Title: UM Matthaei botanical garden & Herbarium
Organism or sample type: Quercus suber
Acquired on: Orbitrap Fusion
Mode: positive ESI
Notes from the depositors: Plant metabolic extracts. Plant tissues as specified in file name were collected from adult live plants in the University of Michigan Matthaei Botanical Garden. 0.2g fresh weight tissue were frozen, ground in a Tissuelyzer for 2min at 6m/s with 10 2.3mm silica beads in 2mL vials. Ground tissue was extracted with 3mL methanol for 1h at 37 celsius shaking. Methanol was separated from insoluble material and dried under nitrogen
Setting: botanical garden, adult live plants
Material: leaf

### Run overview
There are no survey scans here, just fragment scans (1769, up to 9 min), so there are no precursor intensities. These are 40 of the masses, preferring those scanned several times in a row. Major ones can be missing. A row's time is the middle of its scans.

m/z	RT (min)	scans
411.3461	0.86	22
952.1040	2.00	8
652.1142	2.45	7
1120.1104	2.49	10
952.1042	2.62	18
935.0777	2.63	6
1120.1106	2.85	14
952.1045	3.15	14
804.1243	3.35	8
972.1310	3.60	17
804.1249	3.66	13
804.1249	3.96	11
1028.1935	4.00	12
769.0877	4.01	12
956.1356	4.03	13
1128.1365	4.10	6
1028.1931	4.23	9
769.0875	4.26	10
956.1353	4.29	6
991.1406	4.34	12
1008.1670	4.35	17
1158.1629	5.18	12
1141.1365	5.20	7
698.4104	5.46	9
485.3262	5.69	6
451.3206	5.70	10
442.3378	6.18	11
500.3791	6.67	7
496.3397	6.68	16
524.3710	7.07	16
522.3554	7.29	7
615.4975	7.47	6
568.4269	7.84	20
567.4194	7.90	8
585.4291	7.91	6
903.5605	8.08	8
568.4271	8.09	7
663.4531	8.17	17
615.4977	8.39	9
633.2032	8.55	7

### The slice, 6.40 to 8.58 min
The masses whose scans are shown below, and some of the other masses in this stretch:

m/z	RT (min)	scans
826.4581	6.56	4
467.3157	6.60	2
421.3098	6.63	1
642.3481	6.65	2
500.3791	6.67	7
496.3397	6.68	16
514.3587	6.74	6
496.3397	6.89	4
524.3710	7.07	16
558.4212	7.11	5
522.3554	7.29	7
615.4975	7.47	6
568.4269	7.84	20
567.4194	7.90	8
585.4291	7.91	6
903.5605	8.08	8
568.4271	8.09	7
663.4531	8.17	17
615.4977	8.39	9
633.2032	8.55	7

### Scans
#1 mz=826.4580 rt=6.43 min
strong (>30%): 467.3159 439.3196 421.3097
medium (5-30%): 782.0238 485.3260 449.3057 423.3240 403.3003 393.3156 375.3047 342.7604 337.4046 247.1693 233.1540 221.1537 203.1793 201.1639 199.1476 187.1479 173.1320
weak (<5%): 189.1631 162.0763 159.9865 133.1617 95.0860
Likely formula C42H64O15 ([M+NH4]+, ion C42H68NO15+). (p = 0.98). Likely class: Prenol lipids.
Peaks: 485.3260 C30H45O5+; 467.3159 C30H43O4+; 449.3057 C30H41O3+; 439.3196 C29H43O3+; 421.3097 C29H41O2+; 403.3003 C29H39O+; 393.3156 C28H41O+; 375.3047 C28H39+; 247.1693 C16H23O2+; 233.1540 C15H21O2+; 221.1537 C14H21O2+; 203.1793 C15H23+; 201.1639 C15H21+; 199.1476 C15H19+; 189.1631 C14H21+; 187.1479 C14H19+; 173.1320 C13H17+; 162.0763 C6H12NO4+; 95.0860 C7H11+

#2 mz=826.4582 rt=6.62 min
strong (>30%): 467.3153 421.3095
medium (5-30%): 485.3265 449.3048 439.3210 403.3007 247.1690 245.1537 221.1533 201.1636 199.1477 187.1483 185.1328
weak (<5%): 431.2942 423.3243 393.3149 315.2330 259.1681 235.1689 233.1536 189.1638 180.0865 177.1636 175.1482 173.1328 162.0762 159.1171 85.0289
Likely formula C42H64O15 ([M+NH4]+, ion C42H68NO15+). (p = 0.97). Likely class: Prenol lipids.
Peaks: 485.3265 C30H45O5+; 467.3153 C30H43O4+; 449.3048 C30H41O3+; 439.3210 C29H43O3+; 421.3095 C29H41O2+; 403.3007 C29H39O+; 247.1690 C16H23O2+; 245.1537 C16H21O2+; 235.1689 C15H23O2+; 233.1536 C15H21O2+; 221.1533 C14H21O2+; 201.1636 C15H21+; 199.1477 C15H19+; 187.1483 C14H19+; 185.1328 C14H17+

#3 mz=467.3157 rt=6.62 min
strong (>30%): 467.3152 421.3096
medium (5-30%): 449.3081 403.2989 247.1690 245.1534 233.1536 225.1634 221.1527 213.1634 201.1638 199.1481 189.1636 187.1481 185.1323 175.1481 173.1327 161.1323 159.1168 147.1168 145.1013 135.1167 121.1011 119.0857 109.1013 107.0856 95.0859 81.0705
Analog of Dysolenticin B (CC(C)=CC1C=C(C2CCC3(C)C4=CCC5C(C)(C)C(=O)CCC5(C)C4CCC23C)C(=O)O1); mass difference +15.9949, +O. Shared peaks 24, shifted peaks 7. Formula C30H42O4, [M+H]+. The scaffold is a hypothesis.
Peaks: 467.3152 precursor; 421.3096 C29H41O2+ (CH2O2 lost); 403.2989 C29H39O+ (CH2O2 + H2O lost); 247.1690 C16H23O2+; 245.1534 C16H21O2+; 233.1536 C15H21O2+; 225.1634 C17H21+; 213.1634 C16H21+; 201.1638 C15H21+; 199.1481 C15H19+; 189.1636 C14H21+; 187.1481 C14H19+; 185.1323 C14H17+; 175.1481 C13H19+; 173.1327 C13H17+; 161.1323 C12H17+; 159.1168 C12H15+; 147.1168 C11H15+; 145.1013 C11H13+; 135.1167 C10H15+; 121.1011 C9H13+; 119.0857 C9H11+; 107.0856 C8H11+

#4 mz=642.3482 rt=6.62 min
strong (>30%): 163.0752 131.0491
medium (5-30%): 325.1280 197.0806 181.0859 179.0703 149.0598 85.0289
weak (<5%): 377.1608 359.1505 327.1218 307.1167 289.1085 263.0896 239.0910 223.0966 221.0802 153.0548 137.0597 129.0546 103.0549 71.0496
Ion formula C32H52NO12+; adduct and structure open. Another ion of the same compound would help confirm this. (p = 0.92).
Peaks: 325.1280 C16H21O7+; 223.0966 C12H15O4+; 197.0806 C10H13O4+; 181.0859 C10H13O3+; 179.0703 C10H11O3+; 163.0752 C10H11O2+; 149.0598 C9H9O2+; 131.0491 C9H7O+; 129.0546 C6H9O3+; 85.0289 C4H5O2+

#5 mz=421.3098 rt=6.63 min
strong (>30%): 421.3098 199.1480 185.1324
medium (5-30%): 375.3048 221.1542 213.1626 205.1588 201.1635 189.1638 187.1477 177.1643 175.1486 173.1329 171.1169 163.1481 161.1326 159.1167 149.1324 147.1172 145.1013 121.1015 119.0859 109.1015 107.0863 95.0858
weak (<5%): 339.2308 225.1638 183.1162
Ion formula C29H41O2+; adduct and structure open. (p = 1.00).
Peaks: 421.3098 precursor; 375.3048 C28H39+ (CH2O2 lost); 225.1638 C17H21+; 221.1542 C14H21O2+; 205.1588 C14H21O+; 201.1635 C15H21+; 199.1480 C15H19+; 189.1638 C14H21+; 187.1477 C14H19+; 185.1324 C14H17+; 183.1162 C14H15+; 177.1643 C13H21+; 175.1486 C13H19+; 173.1329 C13H17+; 171.1169 C13H15+; 163.1481 C12H19+; 161.1326 C12H17+; 159.1167 C12H15+; 149.1324 C11H17+; 147.1172 C11H15+; 145.1013 C11H13+; 121.1015 C9H13+; 119.0859 C9H11+; 109.1015 C8H13+; 107.0863 C8H11+; 95.0858 C7H11+

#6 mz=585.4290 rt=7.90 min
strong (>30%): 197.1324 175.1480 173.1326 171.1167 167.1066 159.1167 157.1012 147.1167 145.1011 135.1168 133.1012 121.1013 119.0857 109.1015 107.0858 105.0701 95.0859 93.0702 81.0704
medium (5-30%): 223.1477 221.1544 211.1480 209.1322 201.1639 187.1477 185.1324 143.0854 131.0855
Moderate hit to Antheraxanthin, CC(C=CC=C(C)C=CC1=C(C)CC(O)CC1(C)C)=CC=CC=C(C)C=CC=C(C)C=CC12OC1(C)CC(O)CC2(C)C; C40H56O3 as [M+H]+. The formula is firmer than the structure. Class: Lipids and lipid-like molecules / Prenol lipids.
Peaks: 223.1477 C17H19+; 221.1544 C14H21O2+; 211.1480 C16H19+; 209.1322 C16H17+; 201.1639 C15H21+; 197.1324 C15H17+; 187.1477 C14H19+; 185.1324 C14H17+; 175.1480 C13H19+; 173.1326 C13H17+; 171.1167 C13H15+; 159.1167 C12H15+; 157.1012 C12H13+; 147.1167 C11H15+; 145.1011 C11H13+; 143.0854 C11H11+; 135.1168 C10H15+; 133.1012 C10H13+; 131.0855 C10H11+; 121.1013 C9H13+; 119.0857 C9H11+; 109.1015 C8H13+; 107.0858 C8H11+; 105.0701 C8H9+; 95.0859 C7H11+; 93.0702 C7H9+

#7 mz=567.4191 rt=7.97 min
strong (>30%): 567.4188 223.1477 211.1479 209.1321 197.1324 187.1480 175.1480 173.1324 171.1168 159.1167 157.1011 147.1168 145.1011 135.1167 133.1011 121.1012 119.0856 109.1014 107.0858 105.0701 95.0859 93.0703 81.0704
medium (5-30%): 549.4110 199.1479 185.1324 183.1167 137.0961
Elutes with scan 6, and together they fit one molecule, C40H56O3, as [M+H]+ there and [M+H-H2O]+ here. The ion is then C40H55O2+.
Structure candidates for C40H54O2 [M+H]+, most likely first: Diatoxanthin, CC(C#CC1=C(C)CC(O)CC1(C)C)=CC=CC(C)=CC=CC=C(C)C=CC=C(C)C=CC1=C(C)CC(O)CC1(C)C: 0.11; not listed: 0.89
Peaks: 567.4188 precursor; 223.1477 C17H19+; 211.1479 C16H19+; 209.1321 C16H17+; 199.1479 C15H19+; 197.1324 C15H17+; 187.1480 C14H19+; 185.1324 C14H17+; 183.1167 C14H15+; 175.1480 C13H19+; 173.1324 C13H17+; 171.1168 C13H15+; 159.1167 C12H15+; 157.1011 C12H13+; 147.1168 C11H15+; 145.1011 C11H13+; 137.0961 C9H13O+; 135.1167 C10H15+; 133.1011 C10H13+; 121.1012 C9H13+; 119.0856 C9H11+; 109.1014 C8H13+; 107.0858 C8H11+; 105.0701 C8H9+; 95.0859 C7H11+; 93.0703 C7H9+; 81.0704 C6H9+

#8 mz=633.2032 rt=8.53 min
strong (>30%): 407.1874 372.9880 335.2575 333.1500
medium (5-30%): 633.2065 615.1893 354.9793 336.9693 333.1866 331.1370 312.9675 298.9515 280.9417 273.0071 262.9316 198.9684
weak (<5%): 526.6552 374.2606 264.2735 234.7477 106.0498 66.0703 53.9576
Precursor ion composition C23H36F3N4O11S+; no structure assigned.
Peaks: 633.2065 precursor; 372.9880 C8H4F3N4O10+; 335.2575 C21H35O3+; 280.9417 C4H3F2O10S+; 198.9684 C4HF2O7+

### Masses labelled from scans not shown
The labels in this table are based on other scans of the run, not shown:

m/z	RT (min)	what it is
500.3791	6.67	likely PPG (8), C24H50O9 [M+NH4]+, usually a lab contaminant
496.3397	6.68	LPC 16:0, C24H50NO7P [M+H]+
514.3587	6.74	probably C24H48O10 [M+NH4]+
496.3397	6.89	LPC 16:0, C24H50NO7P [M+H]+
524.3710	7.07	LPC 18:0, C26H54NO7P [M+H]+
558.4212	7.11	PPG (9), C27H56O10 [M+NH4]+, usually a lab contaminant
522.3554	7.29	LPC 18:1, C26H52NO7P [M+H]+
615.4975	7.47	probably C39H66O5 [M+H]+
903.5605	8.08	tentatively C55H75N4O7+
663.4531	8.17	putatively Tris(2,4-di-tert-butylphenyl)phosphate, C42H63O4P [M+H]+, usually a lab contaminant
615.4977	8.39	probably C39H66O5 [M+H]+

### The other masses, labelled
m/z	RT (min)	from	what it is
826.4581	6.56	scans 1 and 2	probably C42H64O15 [M+NH4]+
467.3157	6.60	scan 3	probably C30H42O4 [M+H]+
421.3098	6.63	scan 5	C29H41O2+
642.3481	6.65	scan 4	probably C32H52NO12+
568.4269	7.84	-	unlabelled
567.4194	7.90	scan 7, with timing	probably [M+H-H2O]+ of the molecule that gives 585.4291 (tentatively Antheraxanthin or an isomer)
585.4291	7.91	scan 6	tentatively Antheraxanthin or an isomer, C40H56O3 [M+H]+
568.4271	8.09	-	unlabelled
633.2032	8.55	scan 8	C23H36F3N4O11S+

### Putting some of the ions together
- At 7.91 min, 2 masses probably come from one molecule, tentatively Antheraxanthin or an isomer (C40H56O3): 585.4291 [M+H]+ and 567.4194 [M+H-H2O]+.